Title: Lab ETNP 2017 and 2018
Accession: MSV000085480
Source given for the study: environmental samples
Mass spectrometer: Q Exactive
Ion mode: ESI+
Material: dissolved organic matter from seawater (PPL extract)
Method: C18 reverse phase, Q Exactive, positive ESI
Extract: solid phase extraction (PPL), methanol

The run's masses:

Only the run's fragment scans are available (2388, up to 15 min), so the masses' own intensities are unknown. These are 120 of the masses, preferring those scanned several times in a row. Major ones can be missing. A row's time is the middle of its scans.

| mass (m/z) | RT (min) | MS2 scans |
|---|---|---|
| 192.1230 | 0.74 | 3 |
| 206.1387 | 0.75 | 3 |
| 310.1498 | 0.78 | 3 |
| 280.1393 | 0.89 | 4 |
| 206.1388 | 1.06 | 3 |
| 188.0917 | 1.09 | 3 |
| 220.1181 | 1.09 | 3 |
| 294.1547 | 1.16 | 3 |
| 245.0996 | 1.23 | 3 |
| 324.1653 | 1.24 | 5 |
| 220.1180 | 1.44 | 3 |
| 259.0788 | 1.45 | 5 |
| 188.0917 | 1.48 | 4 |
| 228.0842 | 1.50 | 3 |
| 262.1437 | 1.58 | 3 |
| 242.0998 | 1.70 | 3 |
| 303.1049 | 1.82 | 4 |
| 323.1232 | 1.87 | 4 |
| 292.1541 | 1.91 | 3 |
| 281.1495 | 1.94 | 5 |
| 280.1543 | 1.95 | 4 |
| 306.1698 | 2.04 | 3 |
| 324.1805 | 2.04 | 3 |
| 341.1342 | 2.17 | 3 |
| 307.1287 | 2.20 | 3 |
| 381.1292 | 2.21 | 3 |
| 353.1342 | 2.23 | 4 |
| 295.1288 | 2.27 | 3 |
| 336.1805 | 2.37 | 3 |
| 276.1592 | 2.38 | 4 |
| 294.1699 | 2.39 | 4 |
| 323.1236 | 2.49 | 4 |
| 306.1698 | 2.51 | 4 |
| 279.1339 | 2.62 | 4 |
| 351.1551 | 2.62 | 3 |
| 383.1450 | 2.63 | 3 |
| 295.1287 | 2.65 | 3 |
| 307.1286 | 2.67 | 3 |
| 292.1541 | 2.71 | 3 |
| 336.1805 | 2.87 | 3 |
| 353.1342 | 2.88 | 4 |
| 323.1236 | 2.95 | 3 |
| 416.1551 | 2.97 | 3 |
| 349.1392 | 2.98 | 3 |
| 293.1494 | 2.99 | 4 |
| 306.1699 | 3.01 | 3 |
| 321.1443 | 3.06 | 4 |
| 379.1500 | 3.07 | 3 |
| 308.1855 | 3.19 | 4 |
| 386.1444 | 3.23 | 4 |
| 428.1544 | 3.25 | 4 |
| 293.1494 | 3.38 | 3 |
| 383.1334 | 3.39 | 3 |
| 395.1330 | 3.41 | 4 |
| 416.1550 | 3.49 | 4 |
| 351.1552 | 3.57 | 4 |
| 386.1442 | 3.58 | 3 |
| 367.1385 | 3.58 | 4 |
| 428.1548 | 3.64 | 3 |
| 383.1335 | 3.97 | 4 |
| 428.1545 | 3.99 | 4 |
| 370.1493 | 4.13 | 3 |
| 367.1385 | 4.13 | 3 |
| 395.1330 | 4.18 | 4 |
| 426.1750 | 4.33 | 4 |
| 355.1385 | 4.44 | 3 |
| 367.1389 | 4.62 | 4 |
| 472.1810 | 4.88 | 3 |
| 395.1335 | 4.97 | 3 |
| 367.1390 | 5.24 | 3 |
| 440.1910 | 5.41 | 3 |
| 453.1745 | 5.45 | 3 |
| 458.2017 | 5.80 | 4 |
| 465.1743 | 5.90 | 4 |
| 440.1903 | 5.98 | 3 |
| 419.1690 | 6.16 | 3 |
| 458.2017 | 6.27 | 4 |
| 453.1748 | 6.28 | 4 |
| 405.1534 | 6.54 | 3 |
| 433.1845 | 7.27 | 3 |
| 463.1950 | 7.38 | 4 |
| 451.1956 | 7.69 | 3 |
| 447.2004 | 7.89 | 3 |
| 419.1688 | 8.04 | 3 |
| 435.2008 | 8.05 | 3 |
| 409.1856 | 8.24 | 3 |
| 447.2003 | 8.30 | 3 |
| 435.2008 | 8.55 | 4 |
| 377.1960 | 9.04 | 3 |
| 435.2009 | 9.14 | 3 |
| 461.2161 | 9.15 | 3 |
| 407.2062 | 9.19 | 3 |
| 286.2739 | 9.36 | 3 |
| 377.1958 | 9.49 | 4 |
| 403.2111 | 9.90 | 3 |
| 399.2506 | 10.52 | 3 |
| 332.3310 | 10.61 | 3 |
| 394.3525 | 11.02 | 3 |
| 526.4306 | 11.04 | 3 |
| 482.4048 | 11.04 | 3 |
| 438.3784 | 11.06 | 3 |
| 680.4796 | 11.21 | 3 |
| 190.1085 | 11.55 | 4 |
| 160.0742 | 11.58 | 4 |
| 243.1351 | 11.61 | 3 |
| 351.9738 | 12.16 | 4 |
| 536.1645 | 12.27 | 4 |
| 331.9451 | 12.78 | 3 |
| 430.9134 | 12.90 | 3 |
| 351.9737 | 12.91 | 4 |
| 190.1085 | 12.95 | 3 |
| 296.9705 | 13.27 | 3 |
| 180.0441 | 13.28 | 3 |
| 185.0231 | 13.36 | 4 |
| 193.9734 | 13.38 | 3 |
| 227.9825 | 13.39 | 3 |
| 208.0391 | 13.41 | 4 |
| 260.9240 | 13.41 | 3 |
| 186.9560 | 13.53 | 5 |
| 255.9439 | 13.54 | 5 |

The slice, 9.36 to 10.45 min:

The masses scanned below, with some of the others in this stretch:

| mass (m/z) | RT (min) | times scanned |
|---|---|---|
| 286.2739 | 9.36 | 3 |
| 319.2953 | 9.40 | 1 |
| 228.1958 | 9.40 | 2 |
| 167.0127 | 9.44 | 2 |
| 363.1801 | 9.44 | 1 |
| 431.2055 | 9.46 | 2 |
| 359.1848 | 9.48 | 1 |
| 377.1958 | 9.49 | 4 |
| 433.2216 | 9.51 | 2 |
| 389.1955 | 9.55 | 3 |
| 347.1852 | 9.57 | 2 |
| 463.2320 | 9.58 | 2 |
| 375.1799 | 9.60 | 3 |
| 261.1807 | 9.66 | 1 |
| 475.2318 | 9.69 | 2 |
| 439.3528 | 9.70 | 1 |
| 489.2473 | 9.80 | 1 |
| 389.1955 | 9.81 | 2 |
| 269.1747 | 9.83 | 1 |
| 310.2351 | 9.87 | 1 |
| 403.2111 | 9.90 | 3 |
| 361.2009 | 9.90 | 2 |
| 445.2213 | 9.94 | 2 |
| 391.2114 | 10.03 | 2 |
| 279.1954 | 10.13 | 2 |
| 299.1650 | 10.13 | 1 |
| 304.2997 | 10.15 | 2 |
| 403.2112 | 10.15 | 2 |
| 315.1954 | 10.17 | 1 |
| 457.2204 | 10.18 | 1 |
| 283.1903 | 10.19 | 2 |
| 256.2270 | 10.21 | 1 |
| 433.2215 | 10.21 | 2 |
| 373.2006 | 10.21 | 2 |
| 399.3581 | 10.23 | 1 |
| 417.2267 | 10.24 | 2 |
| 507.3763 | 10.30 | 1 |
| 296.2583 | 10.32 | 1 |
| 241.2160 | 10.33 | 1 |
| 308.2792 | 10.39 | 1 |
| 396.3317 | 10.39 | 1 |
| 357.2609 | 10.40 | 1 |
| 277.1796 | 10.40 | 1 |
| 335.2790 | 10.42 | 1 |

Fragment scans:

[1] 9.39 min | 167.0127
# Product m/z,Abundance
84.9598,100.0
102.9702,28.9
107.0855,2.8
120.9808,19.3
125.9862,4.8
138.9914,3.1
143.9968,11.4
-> Reads as inorganic or metal-containing ion.

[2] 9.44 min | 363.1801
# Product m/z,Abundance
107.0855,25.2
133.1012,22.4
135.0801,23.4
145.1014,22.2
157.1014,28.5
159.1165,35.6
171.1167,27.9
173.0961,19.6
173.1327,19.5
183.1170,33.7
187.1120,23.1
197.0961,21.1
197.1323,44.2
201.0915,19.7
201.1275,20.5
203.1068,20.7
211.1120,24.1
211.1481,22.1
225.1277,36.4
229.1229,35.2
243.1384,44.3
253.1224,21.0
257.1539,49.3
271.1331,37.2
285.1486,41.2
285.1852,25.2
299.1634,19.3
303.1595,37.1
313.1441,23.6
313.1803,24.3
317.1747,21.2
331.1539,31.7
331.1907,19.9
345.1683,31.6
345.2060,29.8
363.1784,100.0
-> Ion C20H27O6+, likely [M+H]+ of C20H26O6; structure open.
Assigned peaks: 107.0855 C8H11+; 133.1012 C10H13+; 135.0801 C9H11O+; 145.1014 C11H13+; 157.1014 C12H13+; 159.1165 C12H15+; 171.1167 C13H15+; 173.0961 C12H13O+; 173.1327 C13H17+; 183.1170 C14H15+; 187.1120 C13H15O+; 197.0961 C14H13O+; 197.1323 C15H17+; 201.0915 C13H13O2+; 201.1275 C14H17O+; 203.1068 C13H15O2+; 211.1120 C15H15O+; 211.1481 C16H19+; 225.1277 C16H17O+; 229.1229 C15H17O2+; 243.1384 C16H19O2+; 253.1224 C17H17O2+; 257.1539 C17H21O2+; 271.1331 C17H19O3+ (loss of C3H8O3); 285.1486 C18H21O3+ (loss of C2H6O3); 285.1852 C19H25O2+ (loss of CH2O4); 299.1634 C19H23O3+ (loss of CH2O2 + H2O); 303.1595 C18H23O4+ (loss of C2H4O2); 313.1441 C19H21O4+; 317.1747 C19H25O4+ (loss of CH2O2); 331.1539 C19H23O5+ (loss of CH4O); 363.1784 C20H27O6+ precursor

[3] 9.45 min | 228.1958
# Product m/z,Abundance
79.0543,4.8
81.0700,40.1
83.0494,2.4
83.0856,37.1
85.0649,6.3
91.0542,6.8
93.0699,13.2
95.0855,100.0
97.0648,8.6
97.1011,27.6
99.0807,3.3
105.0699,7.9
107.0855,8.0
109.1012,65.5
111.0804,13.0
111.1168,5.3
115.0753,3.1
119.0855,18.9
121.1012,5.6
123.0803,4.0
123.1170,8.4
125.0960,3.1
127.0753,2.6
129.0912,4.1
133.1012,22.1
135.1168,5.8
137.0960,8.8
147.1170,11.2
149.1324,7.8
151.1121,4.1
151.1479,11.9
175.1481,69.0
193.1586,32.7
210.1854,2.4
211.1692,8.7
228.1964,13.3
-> The ion is C13H26NO2+. Class: Fatty Acyls.
Assigned peaks: 79.0543 C6H7+; 81.0700 C6H9+; 83.0856 C6H11+; 85.0649 C5H9O+; 91.0542 C7H7+; 93.0699 C7H9+; 95.0855 C7H11+; 97.0648 C6H9O+; 97.1011 C7H13+; 105.0699 C8H9+; 107.0855 C8H11+; 109.1012 C8H13+; 111.0804 C7H11O+; 111.1168 C8H15+; 119.0855 C9H11+; 121.1012 C9H13+; 123.1170 C9H15+; 129.0912 C7H13O2+ (loss of C6H13N); 133.1012 C10H13+; 135.1168 C10H15+; 147.1170 C11H15+; 149.1324 C11H17+; 151.1121 C10H15O+; 151.1479 C11H19+ (loss of C2H7NO2); 175.1481 C13H19+ (loss of 2 H2O + NH3); 193.1586 C13H21O+ (loss of H2O + NH3); 211.1692 C13H23O2+ (loss of NH3); 228.1964 C13H26NO2+ precursor

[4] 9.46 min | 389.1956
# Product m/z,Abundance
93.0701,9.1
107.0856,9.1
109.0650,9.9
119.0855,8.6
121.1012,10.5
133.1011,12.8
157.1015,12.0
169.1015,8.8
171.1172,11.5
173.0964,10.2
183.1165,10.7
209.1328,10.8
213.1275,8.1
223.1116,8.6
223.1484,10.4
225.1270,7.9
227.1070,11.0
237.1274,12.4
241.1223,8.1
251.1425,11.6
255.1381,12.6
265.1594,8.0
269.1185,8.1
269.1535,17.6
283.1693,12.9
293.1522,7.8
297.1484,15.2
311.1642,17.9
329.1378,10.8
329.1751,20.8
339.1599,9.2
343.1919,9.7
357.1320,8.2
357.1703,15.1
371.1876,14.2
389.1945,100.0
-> The ion is C22H29O6+.
Assigned peaks: 93.0701 C7H9+; 107.0856 C8H11+; 109.0650 C7H9O+; 119.0855 C9H11+; 121.1012 C9H13+; 133.1011 C10H13+; 157.1015 C12H13+; 169.1015 C13H13+; 171.1172 C13H15+; 173.0964 C12H13O+; 183.1165 C14H15+; 209.1328 C16H17+; 213.1275 C15H17O+; 223.1116 C16H15O+; 223.1484 C17H19+; 225.1270 C16H17O+; 227.1070 C15H15O2+; 237.1274 C17H17O+; 241.1223 C16H17O2+; 251.1425 C18H19O+; 255.1381 C17H19O2+; 265.1594 C19H21O+; 269.1535 C18H21O2+; 283.1693 C19H23O2+; 297.1484 C19H21O3+ (loss of C3H8O3); 311.1642 C20H23O3+ (loss of C2H6O3); 329.1378 C19H21O5+ (loss of C3H8O); 329.1751 C20H25O4+ (loss of C2H4O2); 339.1599 C21H23O4+; 357.1703 C21H25O5+ (loss of CH4O); 389.1945 C22H29O6+ precursor

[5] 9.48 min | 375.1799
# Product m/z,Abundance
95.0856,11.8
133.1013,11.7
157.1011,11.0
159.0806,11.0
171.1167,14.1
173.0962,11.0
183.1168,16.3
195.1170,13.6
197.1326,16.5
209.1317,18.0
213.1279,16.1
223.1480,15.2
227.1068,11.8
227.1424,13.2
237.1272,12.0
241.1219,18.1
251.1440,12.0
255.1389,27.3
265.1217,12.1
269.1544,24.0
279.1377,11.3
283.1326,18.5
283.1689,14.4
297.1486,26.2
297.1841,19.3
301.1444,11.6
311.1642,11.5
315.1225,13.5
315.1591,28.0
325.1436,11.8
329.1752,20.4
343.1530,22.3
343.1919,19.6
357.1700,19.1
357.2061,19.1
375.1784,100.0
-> The ion is C21H27O6+.
Assigned peaks: 95.0856 C7H11+; 133.1013 C10H13+; 157.1011 C12H13+; 159.0806 C11H11O+; 171.1167 C13H15+; 173.0962 C12H13O+; 183.1168 C14H15+; 195.1170 C15H15+; 197.1326 C15H17+; 209.1317 C16H17+; 213.1279 C15H17O+; 223.1480 C17H19+; 227.1068 C15H15O2+; 227.1424 C16H19O+; 237.1272 C17H17O+; 241.1219 C16H17O2+; 251.1440 C18H19O+; 255.1389 C17H19O2+; 265.1217 C18H17O2+; 269.1544 C18H21O2+; 279.1377 C19H19O2+; 283.1326 C18H19O3+ (loss of C3H8O3); 283.1689 C19H23O2+ (loss of C2H4O4); 297.1486 C19H21O3+ (loss of C2H6O3); 297.1841 C20H25O2+ (loss of CH2O4); 301.1444 C18H21O4+ (loss of C3H6O2); 311.1642 C20H23O3+ (loss of CH2O2 + H2O); 315.1225 C18H19O5+ (loss of C3H8O); 315.1591 C19H23O4+ (loss of C2H4O2); 325.1436 C20H21O4+; 329.1752 C20H25O4+ (loss of CH2O2); 357.1700 C21H25O5+ (loss of H2O); 375.1784 C21H27O6+ precursor

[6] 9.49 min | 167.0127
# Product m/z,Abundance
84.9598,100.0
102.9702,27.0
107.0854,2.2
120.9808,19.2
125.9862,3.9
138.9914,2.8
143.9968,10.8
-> Reads as inorganic or metal-containing ion.

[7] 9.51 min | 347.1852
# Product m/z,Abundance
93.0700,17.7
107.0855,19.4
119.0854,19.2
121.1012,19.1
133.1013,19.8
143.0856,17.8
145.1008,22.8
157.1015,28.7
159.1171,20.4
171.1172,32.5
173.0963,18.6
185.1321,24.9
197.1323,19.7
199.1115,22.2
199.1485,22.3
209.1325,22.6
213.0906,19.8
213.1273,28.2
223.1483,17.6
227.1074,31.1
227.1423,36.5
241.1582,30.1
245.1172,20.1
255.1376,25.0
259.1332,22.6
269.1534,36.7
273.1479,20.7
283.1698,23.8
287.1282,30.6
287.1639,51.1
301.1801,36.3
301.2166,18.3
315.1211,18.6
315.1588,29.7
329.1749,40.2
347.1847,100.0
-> The ion is C20H27O5+.
Assigned peaks: 93.0700 C7H9+; 107.0855 C8H11+; 119.0854 C9H11+; 121.1012 C9H13+; 133.1013 C10H13+; 143.0856 C11H11+; 145.1008 C11H13+; 157.1015 C12H13+; 159.1171 C12H15+; 171.1172 C13H15+; 173.0963 C12H13O+; 185.1321 C14H17+; 197.1323 C15H17+; 199.1115 C14H15O+; 199.1485 C15H19+; 209.1325 C16H17+; 213.0906 C14H13O2+; 213.1273 C15H17O+; 223.1483 C17H19+; 227.1074 C15H15O2+; 227.1423 C16H19O+; 241.1582 C17H21O+; 245.1172 C15H17O3+; 255.1376 C17H19O2+ (loss of C3H8O3); 259.1332 C16H19O3+ (loss of C4H8O2); 269.1534 C18H21O2+ (loss of C2H6O3); 273.1479 C17H21O3+ (loss of C3H6O2); 283.1698 C19H23O2+ (loss of CH2O2 + H2O); 287.1282 C17H19O4+ (loss of C3H8O); 287.1639 C18H23O3+ (loss of C2H4O2); 301.1801 C19H25O3+ (loss of CH2O2); 315.1588 C19H23O4+ (loss of CH4O); 329.1749 C20H25O4+ (loss of H2O); 347.1847 C20H27O5+ precursor

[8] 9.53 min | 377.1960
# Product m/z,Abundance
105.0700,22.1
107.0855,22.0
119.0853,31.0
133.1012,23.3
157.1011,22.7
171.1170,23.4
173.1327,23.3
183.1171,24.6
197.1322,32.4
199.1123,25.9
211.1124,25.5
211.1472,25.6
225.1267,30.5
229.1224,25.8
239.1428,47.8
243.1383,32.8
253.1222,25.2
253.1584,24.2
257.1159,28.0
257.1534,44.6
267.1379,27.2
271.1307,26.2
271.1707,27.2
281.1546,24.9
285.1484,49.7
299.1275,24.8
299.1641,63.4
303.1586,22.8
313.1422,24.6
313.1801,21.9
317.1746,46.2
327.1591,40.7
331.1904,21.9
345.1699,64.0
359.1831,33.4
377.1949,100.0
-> Ion C21H29O6+, likely [M+H]+ of C21H28O6; structure open.
Assigned peaks: 105.0700 C8H9+; 107.0855 C8H11+; 119.0853 C9H11+; 133.1012 C10H13+; 157.1011 C12H13+; 171.1170 C13H15+; 173.1327 C13H17+; 183.1171 C14H15+; 197.1322 C15H17+; 199.1123 C14H15O+; 211.1124 C15H15O+; 211.1472 C16H19+; 225.1267 C16H17O+; 229.1224 C15H17O2+; 239.1428 C17H19O+; 243.1383 C16H19O2+; 253.1584 C18H21O+; 257.1534 C17H21O2+; 267.1379 C18H19O2+; 285.1484 C18H21O3+ (loss of C3H8O3); 299.1275 C18H19O4+; 299.1641 C19H23O3+ (loss of C2H6O3); 303.1586 C18H23O4+ (loss of C3H6O2); 313.1801 C20H25O3+ (loss of CH2O2 + H2O); 317.1746 C19H25O4+ (loss of C2H4O2); 327.1591 C20H23O4+; 331.1904 C20H27O4+ (loss of CH2O2); 345.1699 C20H25O5+ (loss of CH4O); 377.1949 C21H29O6+ precursor

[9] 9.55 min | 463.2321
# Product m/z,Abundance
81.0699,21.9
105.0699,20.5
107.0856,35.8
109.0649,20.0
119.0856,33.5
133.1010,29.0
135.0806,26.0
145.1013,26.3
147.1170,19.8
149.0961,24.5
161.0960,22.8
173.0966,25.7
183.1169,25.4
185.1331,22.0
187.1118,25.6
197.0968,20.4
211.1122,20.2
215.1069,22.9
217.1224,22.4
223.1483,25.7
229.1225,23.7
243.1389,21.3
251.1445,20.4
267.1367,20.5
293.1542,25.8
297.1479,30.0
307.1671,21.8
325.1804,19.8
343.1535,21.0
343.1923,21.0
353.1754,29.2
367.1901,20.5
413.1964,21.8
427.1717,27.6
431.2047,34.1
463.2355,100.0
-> Best ion formula, uncertain: C25H35O8+.
Assigned peaks: 81.0699 C6H9+; 105.0699 C8H9+; 107.0856 C8H11+; 109.0649 C7H9O+; 119.0856 C9H11+; 133.1010 C10H13+; 135.0806 C9H11O+; 145.1013 C11H13+; 147.1170 C11H15+; 149.0961 C10H13O+; 161.0960 C11H13O+; 173.0966 C12H13O+; 183.1169 C14H15+; 185.1331 C14H17+; 187.1118 C13H15O+; 197.0968 C14H13O+; 211.1122 C15H15O+; 215.1069 C14H15O2+; 217.1224 C14H17O2+; 223.1483 C17H19+; 229.1225 C15H17O2+; 243.1389 C16H19O2+; 297.1479 C19H21O3+; 325.1804 C21H25O3+; 343.1535 C20H23O5+; 353.1754 C22H25O4+; 367.1901 C23H27O4+; 413.1964 C24H29O6+; 463.2355 C25H35O8+ precursor

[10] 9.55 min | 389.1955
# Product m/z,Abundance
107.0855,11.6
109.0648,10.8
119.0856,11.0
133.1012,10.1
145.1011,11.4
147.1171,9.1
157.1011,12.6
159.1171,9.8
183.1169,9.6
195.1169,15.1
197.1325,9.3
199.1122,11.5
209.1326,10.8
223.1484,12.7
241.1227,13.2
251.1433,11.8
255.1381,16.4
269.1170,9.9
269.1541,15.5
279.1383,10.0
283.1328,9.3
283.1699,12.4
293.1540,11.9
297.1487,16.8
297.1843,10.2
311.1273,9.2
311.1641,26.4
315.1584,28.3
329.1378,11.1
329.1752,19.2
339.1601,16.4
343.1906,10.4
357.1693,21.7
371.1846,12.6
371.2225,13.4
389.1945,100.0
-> The ion is C22H29O6+.
Assigned peaks: 107.0855 C8H11+; 109.0648 C7H9O+; 119.0856 C9H11+; 133.1012 C10H13+; 145.1011 C11H13+; 147.1171 C11H15+; 157.1011 C12H13+; 159.1171 C12H15+; 183.1169 C14H15+; 195.1169 C15H15+; 197.1325 C15H17+; 199.1122 C14H15O+; 209.1326 C16H17+; 223.1484 C17H19+; 241.1227 C16H17O2+; 251.1433 C18H19O+; 255.1381 C17H19O2+; 269.1170 C17H17O3+; 269.1541 C18H21O2+; 279.1383 C19H19O2+; 283.1328 C18H19O3+; 283.1699 C19H23O2+; 293.1540 C20H21O2+; 297.1487 C19H21O3+ (loss of C3H8O3); 297.1843 C20H25O2+ (loss of C2H4O4); 311.1273 C19H19O4+; 311.1641 C20H23O3+ (loss of C2H6O3); 315.1584 C19H23O4+ (loss of C3H6O2); 329.1378 C19H21O5+ (loss of C3H8O); 329.1752 C20H25O4+ (loss of C2H4O2); 343.1906 C21H27O4+ (loss of CH2O2); 357.1693 C21H25O5+ (loss of CH4O); 371.1846 C22H27O5+ (loss of H2O); 389.1945 C22H29O6+ precursor

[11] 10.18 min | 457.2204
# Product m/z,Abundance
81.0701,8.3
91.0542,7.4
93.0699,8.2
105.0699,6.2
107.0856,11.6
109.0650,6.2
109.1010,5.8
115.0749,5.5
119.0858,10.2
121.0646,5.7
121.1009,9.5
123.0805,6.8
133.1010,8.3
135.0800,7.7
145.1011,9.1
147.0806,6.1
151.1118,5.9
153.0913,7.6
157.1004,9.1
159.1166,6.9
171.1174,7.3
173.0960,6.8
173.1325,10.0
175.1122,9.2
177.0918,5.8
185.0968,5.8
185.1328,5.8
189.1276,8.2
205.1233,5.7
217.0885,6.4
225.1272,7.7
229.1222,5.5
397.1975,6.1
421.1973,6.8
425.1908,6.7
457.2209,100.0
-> Best ion formula, uncertain: C24H34NaO7+. Another ion of the same compound would help confirm this.
Assigned peaks: 81.0701 C6H9+; 91.0542 C7H7+; 93.0699 C7H9+; 105.0699 C8H9+; 107.0856 C8H11+; 109.0650 C7H9O+; 109.1010 C8H13+; 115.0749 C6H11O2+; 119.0858 C9H11+; 121.0646 C8H9O+; 121.1009 C9H13+; 123.0805 C8H11O+; 133.1010 C10H13+; 135.0800 C9H11O+; 145.1011 C11H13+; 147.0806 C10H11O+; 151.1118 C10H15O+; 153.0913 C9H13O2+; 157.1004 C12H13+; 159.1166 C12H15+; 171.1174 C13H15+; 173.0960 C12H13O+; 173.1325 C13H17+; 175.1122 C12H15O+; 177.0918 C11H13O2+; 185.0968 C13H13O+; 185.1328 C14H17+; 189.1276 C13H17O+; 205.1233 C13H17O2+; 225.1272 C16H17O+; 229.1222 C15H17O2+; 397.1975 C22H30NaO5+ (loss of C2H4O2); 457.2209 C24H34NaO7+ precursor

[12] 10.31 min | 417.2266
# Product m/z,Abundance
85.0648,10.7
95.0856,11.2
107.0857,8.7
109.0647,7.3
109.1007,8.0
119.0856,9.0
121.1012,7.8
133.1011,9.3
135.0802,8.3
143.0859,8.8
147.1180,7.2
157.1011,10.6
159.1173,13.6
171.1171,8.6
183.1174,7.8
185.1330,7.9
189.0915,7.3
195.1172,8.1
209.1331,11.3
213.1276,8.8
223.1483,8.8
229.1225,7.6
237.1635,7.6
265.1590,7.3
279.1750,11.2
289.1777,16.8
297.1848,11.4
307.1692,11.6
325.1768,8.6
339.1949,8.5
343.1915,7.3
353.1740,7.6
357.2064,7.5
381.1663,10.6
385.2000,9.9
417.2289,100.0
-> Best ion formula, uncertain: C24H33O6+.
Assigned peaks: 85.0648 C5H9O+; 95.0856 C7H11+; 107.0857 C8H11+; 109.0647 C7H9O+; 109.1007 C8H13+; 119.0856 C9H11+; 121.1012 C9H13+; 133.1011 C10H13+; 135.0802 C9H11O+; 143.0859 C11H11+; 157.1011 C12H13+; 159.1173 C12H15+; 171.1171 C13H15+; 183.1174 C14H15+; 185.1330 C14H17+; 189.0915 C12H13O2+; 195.1172 C15H15+; 209.1331 C16H17+; 213.1276 C15H17O+; 223.1483 C17H19+; 229.1225 C15H17O2+; 237.1635 C18H21+; 265.1590 C19H21O+; 279.1750 C20H23O+; 297.1848 C20H25O2+; 307.1692 C21H23O2+; 339.1949 C22H27O3+ (loss of C2H6O3); 353.1740 C22H25O4+; 357.2064 C22H29O4+ (loss of C2H4O2); 385.2000 C23H29O5+ (loss of CH4O); 417.2289 C24H33O6+ precursor

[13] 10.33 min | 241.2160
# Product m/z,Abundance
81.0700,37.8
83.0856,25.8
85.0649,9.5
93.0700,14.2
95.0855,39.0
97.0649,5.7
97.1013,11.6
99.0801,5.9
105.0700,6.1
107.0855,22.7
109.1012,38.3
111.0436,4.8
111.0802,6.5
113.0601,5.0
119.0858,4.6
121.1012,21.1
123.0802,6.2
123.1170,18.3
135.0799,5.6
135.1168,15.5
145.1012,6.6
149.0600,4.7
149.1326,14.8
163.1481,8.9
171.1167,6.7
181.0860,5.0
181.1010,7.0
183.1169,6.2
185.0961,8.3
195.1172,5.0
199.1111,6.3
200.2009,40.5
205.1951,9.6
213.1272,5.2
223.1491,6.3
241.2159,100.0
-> Ion C15H29O2+, likely [M+H]+ of C15H28O2; structure open.
Assigned peaks: 81.0700 C6H9+; 83.0856 C6H11+; 85.0649 C5H9O+; 93.0700 C7H9+; 95.0855 C7H11+; 97.0649 C6H9O+; 97.1013 C7H13+; 99.0801 C6H11O+; 105.0700 C8H9+; 107.0855 C8H11+; 109.1012 C8H13+; 111.0802 C7H11O+; 113.0601 C6H9O2+; 119.0858 C9H11+; 121.1012 C9H13+; 123.0802 C8H11O+; 123.1170 C9H15+; 163.1481 C12H19+; 205.1951 C15H25+ (loss of 2 H2O); 241.2159 C15H29O2+ precursor

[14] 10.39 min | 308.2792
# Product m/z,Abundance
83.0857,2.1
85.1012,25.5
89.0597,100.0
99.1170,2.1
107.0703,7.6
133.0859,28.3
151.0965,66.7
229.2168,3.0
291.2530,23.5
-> Tentatively 2-[2-(2-decoxyethoxy)ethoxy]ethanol, CCCCCCCCCCOCCOCCOCCO or a related isomer (C16H34O4, [M+NH4]+). Class: Organooxygen compounds.
Assigned peaks: 85.1012 C6H13+; 107.0703 C4H11O3+; 151.0965 C6H15O4+; 291.2530 C16H35O4+ (loss of NH3)

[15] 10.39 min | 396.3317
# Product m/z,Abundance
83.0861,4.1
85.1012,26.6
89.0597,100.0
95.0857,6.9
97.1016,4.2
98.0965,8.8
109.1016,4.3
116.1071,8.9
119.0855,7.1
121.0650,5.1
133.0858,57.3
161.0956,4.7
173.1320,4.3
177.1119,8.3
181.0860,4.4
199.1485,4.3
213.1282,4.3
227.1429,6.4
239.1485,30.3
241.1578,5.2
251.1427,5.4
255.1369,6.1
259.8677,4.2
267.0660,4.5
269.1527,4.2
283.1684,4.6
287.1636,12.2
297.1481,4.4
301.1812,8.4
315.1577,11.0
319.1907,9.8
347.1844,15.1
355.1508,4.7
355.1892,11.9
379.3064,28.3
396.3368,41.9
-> Ion C20H46NO6+, likely [M+NH4]+ of C20H42O6; structure open. Class: Organooxygen compounds.
Candidates for C20H42O6 [M+NH4]+, with the chance of each: 2-[2-[2-[2-(2-decoxyethoxy)ethoxy]ethoxy]ethoxy]ethanol, CCCCCCCCCCOCCOCCOCCOCCOCCO, p=0.38; none of these, p=0.62
Assigned peaks: 83.0861 C6H11+; 85.1012 C6H13+; 89.0597 C4H9O2+; 95.0857 C7H11+; 97.1016 C7H13+; 109.1016 C8H13+; 119.0855 C9H11+; 121.0650 C8H9O+; 133.0858 C6H13O3+; 161.0956 C11H13O+; 173.1320 C13H17+; 177.1119 C8H17O4+; 199.1485 C15H19+; 239.1485 C10H23O6+; 379.3064 C20H43O6+ (loss of NH3)

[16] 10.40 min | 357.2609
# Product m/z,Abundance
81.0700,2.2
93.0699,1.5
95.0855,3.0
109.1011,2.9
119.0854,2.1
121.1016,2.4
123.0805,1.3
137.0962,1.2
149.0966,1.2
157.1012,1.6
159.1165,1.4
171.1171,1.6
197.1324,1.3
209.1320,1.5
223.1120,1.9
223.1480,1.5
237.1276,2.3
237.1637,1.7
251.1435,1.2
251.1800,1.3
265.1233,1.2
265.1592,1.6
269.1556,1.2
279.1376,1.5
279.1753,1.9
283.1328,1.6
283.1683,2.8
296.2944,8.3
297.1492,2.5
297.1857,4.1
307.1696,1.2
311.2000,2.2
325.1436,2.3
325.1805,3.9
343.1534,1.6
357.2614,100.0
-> The ion is C18H38NaO5+. Another ion of the same compound would help confirm this.

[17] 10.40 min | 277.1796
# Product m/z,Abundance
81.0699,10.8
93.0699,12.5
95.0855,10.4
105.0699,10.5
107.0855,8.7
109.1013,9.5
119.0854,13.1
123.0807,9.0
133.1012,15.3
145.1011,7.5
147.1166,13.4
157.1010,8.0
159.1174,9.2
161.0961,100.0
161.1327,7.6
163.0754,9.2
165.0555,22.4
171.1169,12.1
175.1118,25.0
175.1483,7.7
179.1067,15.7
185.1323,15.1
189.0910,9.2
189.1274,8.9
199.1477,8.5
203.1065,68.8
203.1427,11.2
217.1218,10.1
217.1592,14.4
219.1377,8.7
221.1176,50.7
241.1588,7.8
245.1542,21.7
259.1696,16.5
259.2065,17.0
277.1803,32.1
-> The ion is C17H25O3+. A better scan would help confirm this.
Assigned peaks: 81.0699 C6H9+; 93.0699 C7H9+; 95.0855 C7H11+; 105.0699 C8H9+; 107.0855 C8H11+; 109.1013 C8H13+; 119.0854 C9H11+; 123.0807 C8H11O+; 133.1012 C10H13+; 145.1011 C11H13+; 147.1166 C11H15+; 157.1010 C12H13+; 159.1174 C12H15+; 161.0961 C11H13O+; 161.1327 C12H17+; 163.0754 C10H11O2+; 165.0555 C9H9O3+; 171.1169 C13H15+; 175.1118 C12H15O+; 175.1483 C13H19+; 179.1067 C11H15O2+ (loss of C6H10O); 185.1323 C14H17+ (loss of C3H8O3); 189.0910 C12H13O2+ (loss of C5H12O); 189.1274 C13H17O+ (loss of C4H8O2); 199.1477 C15H19+ (loss of C2H6O3); 203.1065 C13H15O2+ (loss of C4H10O); 203.1427 C14H19O+ (loss of C3H6O2); 217.1218 C14H17O2+ (loss of C3H8O); 217.1592 C15H21O+ (loss of C2H4O2); 219.1377 C14H19O2+ (loss of C3H6O); 221.1176 C13H17O3+ (loss of C4H8); 241.1588 C17H21O+ (loss of 2 H2O); 245.1542 C16H21O2+ (loss of CH4O); 259.1696 C17H23O2+ (loss of H2O); 277.1803 C17H25O3+ precursor

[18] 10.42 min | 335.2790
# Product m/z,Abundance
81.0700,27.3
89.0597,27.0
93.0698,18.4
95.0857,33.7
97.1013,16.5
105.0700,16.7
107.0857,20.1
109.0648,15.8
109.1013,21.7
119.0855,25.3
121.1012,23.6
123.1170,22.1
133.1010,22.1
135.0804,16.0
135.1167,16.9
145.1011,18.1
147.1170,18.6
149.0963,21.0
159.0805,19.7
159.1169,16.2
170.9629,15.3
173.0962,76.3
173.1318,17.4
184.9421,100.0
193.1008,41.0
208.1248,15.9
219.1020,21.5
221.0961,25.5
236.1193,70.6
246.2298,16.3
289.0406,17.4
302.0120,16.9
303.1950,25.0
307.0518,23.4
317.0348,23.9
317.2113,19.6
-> Best ion formula, uncertain: C18H39O5+. A better scan would help confirm this.

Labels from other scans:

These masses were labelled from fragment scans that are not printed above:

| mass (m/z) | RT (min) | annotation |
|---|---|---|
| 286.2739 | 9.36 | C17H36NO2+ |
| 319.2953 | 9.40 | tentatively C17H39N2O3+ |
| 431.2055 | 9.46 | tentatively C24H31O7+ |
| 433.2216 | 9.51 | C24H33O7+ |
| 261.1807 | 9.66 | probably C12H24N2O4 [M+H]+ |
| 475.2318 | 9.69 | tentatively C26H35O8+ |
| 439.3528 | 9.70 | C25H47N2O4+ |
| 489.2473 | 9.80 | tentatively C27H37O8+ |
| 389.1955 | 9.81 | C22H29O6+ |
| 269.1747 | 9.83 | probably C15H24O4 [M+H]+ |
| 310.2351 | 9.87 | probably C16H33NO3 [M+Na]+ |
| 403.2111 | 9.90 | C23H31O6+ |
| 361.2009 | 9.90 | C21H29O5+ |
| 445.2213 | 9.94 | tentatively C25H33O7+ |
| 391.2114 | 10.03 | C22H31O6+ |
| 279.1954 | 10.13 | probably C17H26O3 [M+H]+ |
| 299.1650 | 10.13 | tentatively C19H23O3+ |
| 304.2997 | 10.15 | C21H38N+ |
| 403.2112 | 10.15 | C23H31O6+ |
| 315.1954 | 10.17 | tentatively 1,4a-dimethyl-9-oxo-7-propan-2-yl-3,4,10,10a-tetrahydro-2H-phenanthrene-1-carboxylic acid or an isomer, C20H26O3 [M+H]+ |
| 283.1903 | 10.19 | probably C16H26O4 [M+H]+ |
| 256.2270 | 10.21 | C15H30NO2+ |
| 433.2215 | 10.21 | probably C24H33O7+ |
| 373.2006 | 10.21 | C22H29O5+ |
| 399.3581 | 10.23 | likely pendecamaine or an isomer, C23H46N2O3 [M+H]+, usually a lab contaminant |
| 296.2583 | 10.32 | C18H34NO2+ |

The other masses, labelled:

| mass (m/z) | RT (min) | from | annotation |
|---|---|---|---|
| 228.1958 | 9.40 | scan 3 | C13H26NO2+ |
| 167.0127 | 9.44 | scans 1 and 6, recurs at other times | probably an inorganic or metal-containing ion (perhaps background, or a peak's tail) |
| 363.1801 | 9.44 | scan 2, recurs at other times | probably C20H26O6 [M+H]+ (perhaps background, or a peak's tail) |
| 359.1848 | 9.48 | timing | probably [M+H-H2O]+ of the molecule that gives 377.1958 (C21H28O6) |
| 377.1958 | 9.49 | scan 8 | probably C21H28O6 [M+H]+ |
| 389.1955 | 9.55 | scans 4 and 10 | C22H29O6+ |
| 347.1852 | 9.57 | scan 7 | C20H27O5+ |
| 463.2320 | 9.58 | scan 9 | tentatively C25H35O8+ |
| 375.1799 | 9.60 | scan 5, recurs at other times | C21H27O6+ (perhaps background, or a peak's tail) |
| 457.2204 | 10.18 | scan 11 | tentatively C24H34NaO7+ |
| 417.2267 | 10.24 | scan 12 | tentatively C24H33O6+ |
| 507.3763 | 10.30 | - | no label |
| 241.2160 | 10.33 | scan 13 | probably C15H28O2 [M+H]+ |
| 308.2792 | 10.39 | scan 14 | tentatively 2-[2-(2-decoxyethoxy)ethoxy]ethanol or an isomer, C16H34O4 [M+NH4]+, usually a lab contaminant |
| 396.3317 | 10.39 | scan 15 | probably C20H42O6 [M+NH4]+ |
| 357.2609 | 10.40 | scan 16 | probably C18H38NaO5+ |
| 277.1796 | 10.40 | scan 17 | probably C17H25O3+ |
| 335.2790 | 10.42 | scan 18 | tentatively C18H39O5+ |

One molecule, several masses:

- At 9.49 min, 2 masses probably come from one molecule, C21H28O6: 377.1958 [M+H]+ and 359.1848 [M+H-H2O]+.